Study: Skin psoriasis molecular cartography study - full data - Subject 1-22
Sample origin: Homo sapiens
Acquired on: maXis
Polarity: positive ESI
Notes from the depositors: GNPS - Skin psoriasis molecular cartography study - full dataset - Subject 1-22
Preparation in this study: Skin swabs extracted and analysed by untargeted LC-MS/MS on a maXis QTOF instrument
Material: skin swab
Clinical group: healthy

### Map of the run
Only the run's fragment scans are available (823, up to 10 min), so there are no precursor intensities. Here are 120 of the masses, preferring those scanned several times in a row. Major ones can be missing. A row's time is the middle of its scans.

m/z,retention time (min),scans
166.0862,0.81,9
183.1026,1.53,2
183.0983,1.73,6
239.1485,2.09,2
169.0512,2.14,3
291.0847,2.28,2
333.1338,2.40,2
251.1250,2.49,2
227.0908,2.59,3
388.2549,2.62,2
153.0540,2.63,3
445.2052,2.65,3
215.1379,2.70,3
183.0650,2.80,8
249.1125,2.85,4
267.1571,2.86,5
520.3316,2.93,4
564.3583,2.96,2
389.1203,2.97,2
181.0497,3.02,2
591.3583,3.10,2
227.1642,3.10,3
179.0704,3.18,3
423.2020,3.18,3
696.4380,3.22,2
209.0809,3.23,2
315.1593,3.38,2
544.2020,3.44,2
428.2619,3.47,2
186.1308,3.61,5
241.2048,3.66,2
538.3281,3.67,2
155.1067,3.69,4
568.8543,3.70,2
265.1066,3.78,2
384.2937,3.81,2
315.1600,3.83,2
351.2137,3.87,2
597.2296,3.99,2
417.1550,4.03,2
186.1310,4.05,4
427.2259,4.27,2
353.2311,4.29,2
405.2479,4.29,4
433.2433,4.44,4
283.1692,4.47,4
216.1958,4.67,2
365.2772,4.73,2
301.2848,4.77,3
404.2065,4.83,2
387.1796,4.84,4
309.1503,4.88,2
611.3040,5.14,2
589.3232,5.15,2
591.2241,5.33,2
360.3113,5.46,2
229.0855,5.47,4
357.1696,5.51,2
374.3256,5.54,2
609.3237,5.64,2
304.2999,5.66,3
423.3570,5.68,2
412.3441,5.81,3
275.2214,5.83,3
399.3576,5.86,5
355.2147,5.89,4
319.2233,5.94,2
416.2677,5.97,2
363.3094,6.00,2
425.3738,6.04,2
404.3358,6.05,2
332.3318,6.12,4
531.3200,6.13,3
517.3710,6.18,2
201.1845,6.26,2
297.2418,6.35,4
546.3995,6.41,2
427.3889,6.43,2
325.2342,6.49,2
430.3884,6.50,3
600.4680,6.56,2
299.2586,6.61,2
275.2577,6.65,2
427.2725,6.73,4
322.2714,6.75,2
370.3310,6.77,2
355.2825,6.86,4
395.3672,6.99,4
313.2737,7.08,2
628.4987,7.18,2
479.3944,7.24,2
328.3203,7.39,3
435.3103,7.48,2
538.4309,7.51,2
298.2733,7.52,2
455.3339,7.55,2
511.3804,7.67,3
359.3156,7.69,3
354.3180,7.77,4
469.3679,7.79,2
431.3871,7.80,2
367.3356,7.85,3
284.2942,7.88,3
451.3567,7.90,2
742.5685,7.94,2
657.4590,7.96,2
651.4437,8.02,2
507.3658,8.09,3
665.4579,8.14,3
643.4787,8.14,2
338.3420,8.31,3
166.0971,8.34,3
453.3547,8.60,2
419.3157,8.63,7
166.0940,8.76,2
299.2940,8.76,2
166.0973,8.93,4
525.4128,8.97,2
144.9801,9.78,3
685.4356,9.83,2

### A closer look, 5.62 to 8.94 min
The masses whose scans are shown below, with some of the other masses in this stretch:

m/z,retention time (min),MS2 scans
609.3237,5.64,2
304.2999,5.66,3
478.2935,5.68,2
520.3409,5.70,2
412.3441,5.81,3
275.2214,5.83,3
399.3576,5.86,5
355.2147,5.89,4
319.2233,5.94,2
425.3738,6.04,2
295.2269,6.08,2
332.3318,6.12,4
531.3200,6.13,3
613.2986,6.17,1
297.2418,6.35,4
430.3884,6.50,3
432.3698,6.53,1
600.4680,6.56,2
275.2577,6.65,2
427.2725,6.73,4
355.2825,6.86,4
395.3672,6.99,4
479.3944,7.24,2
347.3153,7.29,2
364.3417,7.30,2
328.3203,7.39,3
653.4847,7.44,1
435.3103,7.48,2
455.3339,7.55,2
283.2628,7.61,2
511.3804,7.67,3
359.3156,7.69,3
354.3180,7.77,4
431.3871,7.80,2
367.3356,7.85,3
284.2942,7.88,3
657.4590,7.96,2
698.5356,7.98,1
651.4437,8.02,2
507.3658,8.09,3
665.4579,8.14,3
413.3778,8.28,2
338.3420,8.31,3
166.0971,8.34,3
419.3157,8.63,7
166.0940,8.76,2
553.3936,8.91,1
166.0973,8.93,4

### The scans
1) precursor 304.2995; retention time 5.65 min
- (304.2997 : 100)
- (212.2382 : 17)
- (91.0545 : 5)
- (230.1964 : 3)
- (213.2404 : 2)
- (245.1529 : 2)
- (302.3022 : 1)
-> Benzododecinium, CCCCCCCCCCCC[N+](C)(C)Cc1ccccc1 or a close isomer (C21H38N, [M]+). (p = 0.95).
Annotated peaks: 91.0545 C7H7+; 212.2382 C14H30N+ (C7H8 lost); 304.2997 C21H38N+ (precursor)

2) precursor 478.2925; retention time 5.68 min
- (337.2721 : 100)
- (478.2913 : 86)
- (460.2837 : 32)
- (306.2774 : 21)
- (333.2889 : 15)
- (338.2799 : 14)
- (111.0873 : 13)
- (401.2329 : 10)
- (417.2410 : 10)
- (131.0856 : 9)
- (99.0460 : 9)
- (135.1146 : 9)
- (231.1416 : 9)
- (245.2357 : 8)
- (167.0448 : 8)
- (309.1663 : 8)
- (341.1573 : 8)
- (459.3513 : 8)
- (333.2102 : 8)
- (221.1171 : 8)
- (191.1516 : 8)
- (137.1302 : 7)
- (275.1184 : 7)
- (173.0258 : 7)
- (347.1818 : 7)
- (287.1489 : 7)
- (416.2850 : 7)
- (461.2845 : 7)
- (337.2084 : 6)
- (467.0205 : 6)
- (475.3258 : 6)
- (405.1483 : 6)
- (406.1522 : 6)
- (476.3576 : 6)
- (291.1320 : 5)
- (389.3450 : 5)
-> Fragments are those of a lysophosphatidylethanolamine. Mass fits LPE 18:2, C23H44NO7P, as [M+H]+.
Annotated peaks: 131.0856 C10H11+; 221.1171 C13H17O3+; 306.2774 C20H36NO+; 337.2721 C21H37O3+; 338.2799 C17H41NO3P+; 401.2329 C20H36NO5P+•; 417.2410 C21H38O6P+ (C2H7NO lost); 460.2837 C23H43NO6P+ (H2O lost); 478.2913 C23H45NO7P+ (precursor)

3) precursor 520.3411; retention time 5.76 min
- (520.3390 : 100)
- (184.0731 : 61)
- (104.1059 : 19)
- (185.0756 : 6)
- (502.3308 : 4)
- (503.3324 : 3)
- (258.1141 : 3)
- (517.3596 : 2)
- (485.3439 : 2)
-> LPC 18:2, C26H50NO7P, [M+H]+; lysophosphatidylcholine by its class-specific fragments.
Annotated peaks: 104.1059 C5H14NO+; 184.0731 C5H15NO4P+; 258.1141 C15H16NO3+; 502.3308 C26H49NO6P+ (H2O lost); 520.3390 C26H51NO7P+ (precursor)

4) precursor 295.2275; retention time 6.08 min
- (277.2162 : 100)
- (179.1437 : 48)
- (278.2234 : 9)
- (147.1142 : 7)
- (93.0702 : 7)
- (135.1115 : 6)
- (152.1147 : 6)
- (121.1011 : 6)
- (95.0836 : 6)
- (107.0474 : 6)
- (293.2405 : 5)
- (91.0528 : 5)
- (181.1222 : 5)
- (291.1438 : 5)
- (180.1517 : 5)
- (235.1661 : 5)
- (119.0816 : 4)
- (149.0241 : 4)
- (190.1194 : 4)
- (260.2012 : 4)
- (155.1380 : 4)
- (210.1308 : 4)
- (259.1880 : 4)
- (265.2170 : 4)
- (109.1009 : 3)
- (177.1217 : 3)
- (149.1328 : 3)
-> Ion C18H31O3+, likely [M+H]+ of C18H30O3; structure open. (p = 0.97). Likely class: Fatty Acyls.
Annotated peaks: 93.0702 C7H9+; 121.1011 C9H13+; 179.1437 C12H19O+; 181.1222 C11H17O2+; 277.2162 C18H29O2+ (H2O lost)

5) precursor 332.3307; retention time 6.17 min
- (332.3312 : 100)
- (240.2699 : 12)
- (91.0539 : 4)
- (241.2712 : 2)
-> Benzyl-dimethyl-tetradecylammonium, CCCCCCCCCCCCCC[N+](C)(C)Cc1ccccc1 or a close isomer (C23H42N, [M]+). (p = 0.97). Likely class: Benzene and substituted derivatives.
Annotated peaks: 91.0539 C7H7+; 240.2699 C16H34N+ (C7H8 lost); 332.3312 C23H42N+ (precursor)

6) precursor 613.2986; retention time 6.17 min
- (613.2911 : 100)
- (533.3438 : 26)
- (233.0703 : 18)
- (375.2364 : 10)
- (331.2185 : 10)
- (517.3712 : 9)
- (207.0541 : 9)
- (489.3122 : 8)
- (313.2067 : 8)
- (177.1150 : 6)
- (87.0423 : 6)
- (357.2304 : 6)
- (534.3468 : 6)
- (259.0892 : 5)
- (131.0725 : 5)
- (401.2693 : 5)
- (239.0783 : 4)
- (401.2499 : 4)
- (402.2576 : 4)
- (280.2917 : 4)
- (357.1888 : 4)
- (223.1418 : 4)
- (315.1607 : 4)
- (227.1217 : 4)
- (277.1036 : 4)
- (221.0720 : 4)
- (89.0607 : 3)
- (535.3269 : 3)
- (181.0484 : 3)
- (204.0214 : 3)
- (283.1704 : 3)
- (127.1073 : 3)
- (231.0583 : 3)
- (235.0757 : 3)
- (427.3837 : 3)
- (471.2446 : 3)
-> Losses from the precursor: SO3 to 533.3438. By mass alone: 89.0607 C4H9O2+.

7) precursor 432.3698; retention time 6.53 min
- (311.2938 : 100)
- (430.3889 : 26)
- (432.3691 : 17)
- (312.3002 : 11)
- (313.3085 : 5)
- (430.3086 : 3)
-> Tentative formulas, best first: C24H50NO5+ 0.51. The first would be C24H46O5 as [M+NH4]+. Assuming C24H50NO5+: peaks explained: 313.3085 C20H41O2+, 311.2938 C20H39O2+.

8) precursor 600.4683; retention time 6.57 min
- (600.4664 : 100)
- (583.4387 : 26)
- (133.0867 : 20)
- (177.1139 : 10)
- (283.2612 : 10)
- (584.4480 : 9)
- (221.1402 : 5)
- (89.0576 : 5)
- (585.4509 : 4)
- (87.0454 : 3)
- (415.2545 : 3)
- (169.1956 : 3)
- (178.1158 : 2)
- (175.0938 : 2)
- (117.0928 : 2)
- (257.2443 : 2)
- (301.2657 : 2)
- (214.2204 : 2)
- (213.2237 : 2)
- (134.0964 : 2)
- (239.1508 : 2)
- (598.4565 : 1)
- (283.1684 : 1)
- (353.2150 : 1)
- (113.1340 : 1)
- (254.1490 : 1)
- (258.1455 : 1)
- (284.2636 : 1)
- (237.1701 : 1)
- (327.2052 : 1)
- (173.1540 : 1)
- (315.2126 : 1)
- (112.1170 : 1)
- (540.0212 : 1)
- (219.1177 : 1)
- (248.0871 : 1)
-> The ion is C30H66NO10+. (p = 0.96).
Annotated peaks: 133.0867 C6H13O3+; 169.1956 C12H25+; 173.1540 C10H21O2+; 177.1139 C11H15NO+•; 219.1177 C17H15+; 221.1402 C13H19NO2+•; 237.1701 C11H25O5+; 283.1684 C19H23O2+; 283.2612 C18H35O2+; 415.2545 C18H39O10+; 583.4387 C30H63O10+ (NH3 lost); 600.4664 C30H66NO10+ (precursor)

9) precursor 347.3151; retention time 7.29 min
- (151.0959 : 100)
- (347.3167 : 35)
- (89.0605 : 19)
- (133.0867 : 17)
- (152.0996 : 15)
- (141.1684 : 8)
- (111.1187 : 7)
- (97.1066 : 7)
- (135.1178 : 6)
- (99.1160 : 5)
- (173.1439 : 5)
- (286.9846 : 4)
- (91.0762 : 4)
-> Likely 2-[2-(2-tetradecoxyethoxy)ethoxy]ethanol, CCCCCCCCCCCCCCOCCOCCOCCO or a close isomer (C20H42O4, [M+H]+). (p = 0.70).
Annotated peaks: 99.1160 C7H15+; 135.1178 C10H15+; 151.0959 C6H15O4+; 347.3167 C20H43O4+ (precursor)

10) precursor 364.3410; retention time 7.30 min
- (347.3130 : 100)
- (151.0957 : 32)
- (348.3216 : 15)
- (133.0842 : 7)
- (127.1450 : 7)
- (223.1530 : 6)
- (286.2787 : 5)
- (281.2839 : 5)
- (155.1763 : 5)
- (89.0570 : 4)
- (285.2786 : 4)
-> Elutes with scan 9, and the two masses fit one molecule, C20H42O4, as [M+H]+ there and [M+NH4]+ here. The ion is then C20H46NO4+.
Annotated peaks: 151.0957 C6H15O4+; 281.2839 C19H37O+; 285.2786 C18H37O2+; 347.3130 C20H43O4+ (NH3 lost)
Possible structures for C20H42O4 [M+NH4]+ (probability): 2-[2-(2-tetradecoxyethoxy)ethoxy]ethanol, CCCCCCCCCCCCCCOCCOCCOCCO 47%; other 53%

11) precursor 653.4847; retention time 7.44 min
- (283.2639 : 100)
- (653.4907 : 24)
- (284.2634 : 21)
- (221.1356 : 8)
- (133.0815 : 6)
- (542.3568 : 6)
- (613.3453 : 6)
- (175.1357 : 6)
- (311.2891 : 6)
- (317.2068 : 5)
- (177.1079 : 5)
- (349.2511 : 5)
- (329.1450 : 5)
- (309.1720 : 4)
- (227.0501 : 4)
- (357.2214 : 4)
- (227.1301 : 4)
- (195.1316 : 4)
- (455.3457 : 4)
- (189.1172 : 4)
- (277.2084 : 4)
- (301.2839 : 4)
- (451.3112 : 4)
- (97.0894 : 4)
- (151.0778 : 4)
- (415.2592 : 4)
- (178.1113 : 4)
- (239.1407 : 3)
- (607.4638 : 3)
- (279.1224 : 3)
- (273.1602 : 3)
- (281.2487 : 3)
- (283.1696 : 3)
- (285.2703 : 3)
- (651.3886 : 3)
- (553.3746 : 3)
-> Tentatively CCCCCCCCCCCCCCCC(=O)OCCOCCOCCOCCOCCOCCOCCOCCOCCO or a related isomer (C34H68O11, [M+H]+). A better scan would help confirm this. (p = 0.58).
Annotated peaks: 283.2639 C18H35O2+; 329.1450 C12H25O10+; 349.2511 C25H33O+

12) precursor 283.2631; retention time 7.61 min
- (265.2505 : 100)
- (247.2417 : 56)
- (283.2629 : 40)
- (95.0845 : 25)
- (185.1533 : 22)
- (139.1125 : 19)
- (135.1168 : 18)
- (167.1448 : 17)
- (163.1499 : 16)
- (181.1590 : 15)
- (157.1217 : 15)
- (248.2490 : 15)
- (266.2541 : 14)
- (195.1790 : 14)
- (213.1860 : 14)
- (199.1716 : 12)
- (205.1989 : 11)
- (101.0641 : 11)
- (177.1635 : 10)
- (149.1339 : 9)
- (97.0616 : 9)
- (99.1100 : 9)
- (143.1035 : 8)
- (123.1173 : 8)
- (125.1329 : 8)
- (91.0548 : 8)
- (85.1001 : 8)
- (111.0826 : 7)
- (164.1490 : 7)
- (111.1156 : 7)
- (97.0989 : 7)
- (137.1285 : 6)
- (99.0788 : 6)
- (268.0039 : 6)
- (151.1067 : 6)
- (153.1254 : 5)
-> The ion is C18H35O2+. (p = 1.00).
Annotated peaks: 85.1001 C6H13+; 91.0548 C7H7+; 95.0845 C7H11+; 111.1156 C8H15+; 123.1173 C9H15+; 125.1329 C9H17+; 135.1168 C10H15+; 139.1125 C9H15O+; 157.1217 C9H17O2+; 181.1590 C12H21O+; 185.1533 C11H21O2+ (C7H14 lost); 213.1860 C13H25O2+ (C5H10 lost); 247.2417 C18H31+ (2 H2O lost); 265.2505 C18H33O+ (H2O lost); 283.2629 C18H35O2+ (precursor)

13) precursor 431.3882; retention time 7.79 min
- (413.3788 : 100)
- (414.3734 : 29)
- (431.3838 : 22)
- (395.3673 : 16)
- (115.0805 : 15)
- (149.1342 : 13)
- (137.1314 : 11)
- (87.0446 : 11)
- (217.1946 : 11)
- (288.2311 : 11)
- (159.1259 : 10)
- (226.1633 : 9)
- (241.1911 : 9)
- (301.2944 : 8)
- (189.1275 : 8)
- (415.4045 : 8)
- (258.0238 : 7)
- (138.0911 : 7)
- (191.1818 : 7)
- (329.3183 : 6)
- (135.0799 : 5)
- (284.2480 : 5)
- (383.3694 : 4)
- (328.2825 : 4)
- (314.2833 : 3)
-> The ion is C29H51O2+. (p = 0.92).
Annotated peaks: 87.0446 C4H7O2+; 135.0799 C9H11O+; 137.1314 C10H17+; 189.1275 C13H17O+; 217.1946 C16H25+; 329.3183 C24H41+; 383.3694 C28H47+ (CH4O2 lost); 395.3673 C29H47+ (2 H2O lost); 413.3788 C29H49O+ (H2O lost); 431.3838 C29H51O2+ (precursor)

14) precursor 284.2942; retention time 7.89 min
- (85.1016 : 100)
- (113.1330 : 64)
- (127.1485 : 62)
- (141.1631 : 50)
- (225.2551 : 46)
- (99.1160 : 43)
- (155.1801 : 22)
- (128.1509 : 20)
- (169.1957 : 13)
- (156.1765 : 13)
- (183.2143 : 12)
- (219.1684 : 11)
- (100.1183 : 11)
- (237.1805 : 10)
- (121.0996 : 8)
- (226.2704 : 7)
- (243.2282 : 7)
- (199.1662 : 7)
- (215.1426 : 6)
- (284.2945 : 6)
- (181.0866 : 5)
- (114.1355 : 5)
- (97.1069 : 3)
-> The ion is C18H38NO+. (p = 0.99).
Annotated peaks: 85.1016 C6H13+; 99.1160 C7H15+; 113.1330 C8H17+; 127.1485 C9H19+; 141.1631 C10H21+; 155.1801 C11H23+; 169.1957 C12H25+; 284.2945 C18H38NO+ (precursor)

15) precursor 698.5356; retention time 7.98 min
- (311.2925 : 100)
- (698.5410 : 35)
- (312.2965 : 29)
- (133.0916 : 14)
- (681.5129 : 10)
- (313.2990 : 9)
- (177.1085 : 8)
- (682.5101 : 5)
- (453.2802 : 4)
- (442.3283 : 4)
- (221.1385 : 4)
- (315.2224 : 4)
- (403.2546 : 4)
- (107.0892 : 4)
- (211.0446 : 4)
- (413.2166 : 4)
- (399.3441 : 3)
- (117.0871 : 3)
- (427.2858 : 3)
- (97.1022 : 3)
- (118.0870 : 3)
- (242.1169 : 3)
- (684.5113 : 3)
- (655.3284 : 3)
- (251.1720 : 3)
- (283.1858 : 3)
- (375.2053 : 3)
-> Best ion formula, uncertain: C36H76NO11+. A better scan would help confirm this. (p = 0.74).
Annotated peaks: 221.1385 C10H21O5+; 311.2925 C20H39O2+; 681.5129 C36H73O11+ (NH3 lost); 682.5101 C35H72NO11+ (CH4 lost); 698.5410 C36H76NO11+ (precursor)
Possible structures for C36H72O11 [M+NH4]+ (probability): CCCCCCCCCCCCCCCCCC(=O)OCCOCCOCCOCCOCCOCCOCCOCCOCCO 33%; other 67%

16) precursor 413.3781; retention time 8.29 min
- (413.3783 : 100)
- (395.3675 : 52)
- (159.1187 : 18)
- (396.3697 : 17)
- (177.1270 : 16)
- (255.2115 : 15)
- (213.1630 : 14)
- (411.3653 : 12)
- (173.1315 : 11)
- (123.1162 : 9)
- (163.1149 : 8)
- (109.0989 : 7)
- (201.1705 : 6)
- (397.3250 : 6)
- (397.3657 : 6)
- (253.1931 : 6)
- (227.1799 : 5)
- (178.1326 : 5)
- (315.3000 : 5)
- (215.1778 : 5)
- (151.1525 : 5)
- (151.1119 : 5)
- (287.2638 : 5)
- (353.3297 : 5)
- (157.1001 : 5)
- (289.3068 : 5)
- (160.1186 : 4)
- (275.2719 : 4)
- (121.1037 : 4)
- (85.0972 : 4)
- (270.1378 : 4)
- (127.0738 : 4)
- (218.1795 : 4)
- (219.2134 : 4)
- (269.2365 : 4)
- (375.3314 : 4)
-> The ion is C29H49O+. (p = 0.99).
Annotated peaks: 123.1162 C9H15+; 151.1119 C10H15O+; 157.1001 C12H13+; 173.1315 C13H17+; 177.1270 C12H17O+; 213.1630 C16H21+; 215.1778 C16H23+; 227.1799 C17H23+; 255.2115 C19H27+; 275.2719 C20H35+; 395.3675 C29H47+ (H2O lost); 413.3783 C29H49O+ (precursor)

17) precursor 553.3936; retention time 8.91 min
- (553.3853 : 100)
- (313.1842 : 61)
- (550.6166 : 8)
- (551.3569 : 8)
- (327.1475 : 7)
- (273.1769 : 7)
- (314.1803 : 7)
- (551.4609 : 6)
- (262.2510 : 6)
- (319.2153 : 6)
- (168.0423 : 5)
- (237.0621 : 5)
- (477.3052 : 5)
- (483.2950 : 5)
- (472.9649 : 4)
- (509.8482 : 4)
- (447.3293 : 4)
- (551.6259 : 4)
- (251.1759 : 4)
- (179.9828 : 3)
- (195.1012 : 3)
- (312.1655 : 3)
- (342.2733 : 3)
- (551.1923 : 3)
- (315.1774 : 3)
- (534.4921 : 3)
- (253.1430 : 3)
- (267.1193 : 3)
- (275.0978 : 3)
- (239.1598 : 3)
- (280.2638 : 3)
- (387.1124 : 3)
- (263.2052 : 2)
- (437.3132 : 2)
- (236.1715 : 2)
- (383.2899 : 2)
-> Tentatively CCCCCCCCCCCCOC(=O)CCSCCC(=O)OCCCCCCC(O)CCCCC or a related isomer (C30H58O5S, [M+Na]+). This ion alone may not settle the call. (p = 0.59).
Annotated peaks: 195.1012 C11H15O3+; 239.1598 C12H24NaO3+; 253.1430 C14H21O4+; 263.2052 C14H31O2S+; 313.1842 C17H29O3S+; 553.3853 C30H58NaO5S+ (precursor)

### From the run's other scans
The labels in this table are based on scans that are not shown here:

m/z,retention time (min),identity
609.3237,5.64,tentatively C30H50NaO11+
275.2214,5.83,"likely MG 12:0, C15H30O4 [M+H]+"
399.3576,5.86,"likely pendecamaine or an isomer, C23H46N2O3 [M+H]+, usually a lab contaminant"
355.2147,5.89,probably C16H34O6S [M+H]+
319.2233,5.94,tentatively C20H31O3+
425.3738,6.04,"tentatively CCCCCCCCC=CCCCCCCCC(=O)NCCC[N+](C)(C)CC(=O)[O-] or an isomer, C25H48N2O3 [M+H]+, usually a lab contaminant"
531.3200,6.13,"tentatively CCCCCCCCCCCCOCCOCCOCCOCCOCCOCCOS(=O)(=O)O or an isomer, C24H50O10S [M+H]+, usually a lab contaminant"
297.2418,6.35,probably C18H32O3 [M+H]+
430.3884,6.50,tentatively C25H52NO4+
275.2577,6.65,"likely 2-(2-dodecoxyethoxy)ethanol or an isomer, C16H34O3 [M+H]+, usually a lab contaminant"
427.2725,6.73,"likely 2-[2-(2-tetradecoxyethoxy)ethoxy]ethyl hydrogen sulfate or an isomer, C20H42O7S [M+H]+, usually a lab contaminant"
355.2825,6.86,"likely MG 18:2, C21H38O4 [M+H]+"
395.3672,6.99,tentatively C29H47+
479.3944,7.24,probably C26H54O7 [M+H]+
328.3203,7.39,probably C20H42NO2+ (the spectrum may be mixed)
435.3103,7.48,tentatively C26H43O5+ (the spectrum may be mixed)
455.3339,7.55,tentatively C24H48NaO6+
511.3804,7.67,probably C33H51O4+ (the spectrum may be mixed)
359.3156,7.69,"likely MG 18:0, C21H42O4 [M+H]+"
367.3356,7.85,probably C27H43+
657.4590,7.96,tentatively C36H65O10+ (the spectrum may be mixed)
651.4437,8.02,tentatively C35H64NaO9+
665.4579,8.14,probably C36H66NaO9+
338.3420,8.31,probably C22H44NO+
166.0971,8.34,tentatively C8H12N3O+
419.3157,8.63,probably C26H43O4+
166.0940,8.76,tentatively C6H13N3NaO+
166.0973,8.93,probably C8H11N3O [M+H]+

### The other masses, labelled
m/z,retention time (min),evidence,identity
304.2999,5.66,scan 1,"Benzododecinium or an isomer, C21H38N [M]+, usually a lab contaminant"
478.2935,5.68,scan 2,"LPE 18:2, C23H44NO7P [M+H]+"
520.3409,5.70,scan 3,"LPC 18:2, C26H50NO7P [M+H]+"
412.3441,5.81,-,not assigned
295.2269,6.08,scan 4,probably C18H30O3 [M+H]+
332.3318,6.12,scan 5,"Benzyl-dimethyl-tetradecylammonium or an isomer, C23H42N [M]+, usually a lab contaminant"
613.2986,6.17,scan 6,not assigned
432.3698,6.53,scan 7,not assigned
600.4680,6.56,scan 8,C30H66NO10+
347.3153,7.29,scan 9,"likely 2-[2-(2-tetradecoxyethoxy)ethoxy]ethanol or an isomer, C20H42O4 [M+H]+, usually a lab contaminant"
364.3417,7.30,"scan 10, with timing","probably [M+NH4]+ of the molecule that gives 347.3153 (likely 2-[2-(2-tetradecoxyethoxy)ethoxy]ethanol or an isomer), usually a lab contaminant"
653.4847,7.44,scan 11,"tentatively CCCCCCCCCCCCCCCC(=O)OCCOCCOCCOCCOCCOCCOCCOCCOCCO or an isomer, C34H68O11 [M+H]+, usually a lab contaminant"
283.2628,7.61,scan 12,C18H35O2+
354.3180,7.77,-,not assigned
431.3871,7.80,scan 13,C29H51O2+
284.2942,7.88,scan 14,C18H38NO+
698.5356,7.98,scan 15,tentatively C36H76NO11+
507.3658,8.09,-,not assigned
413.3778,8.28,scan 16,C29H49O+
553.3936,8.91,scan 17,"tentatively CCCCCCCCCCCCOC(=O)CCSCCC(=O)OCCCCCCC(O)CCCCC or an isomer, C30H58O5S [M+Na]+, usually a lab contaminant"

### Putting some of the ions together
- At 7.29 min, 2 masses probably come from one molecule, likely 2-[2-(2-tetradecoxyethoxy)ethoxy]ethanol or an isomer (C20H42O4), usually a lab contaminant: 347.3153 [M+H]+ and 364.3417 [M+NH4]+.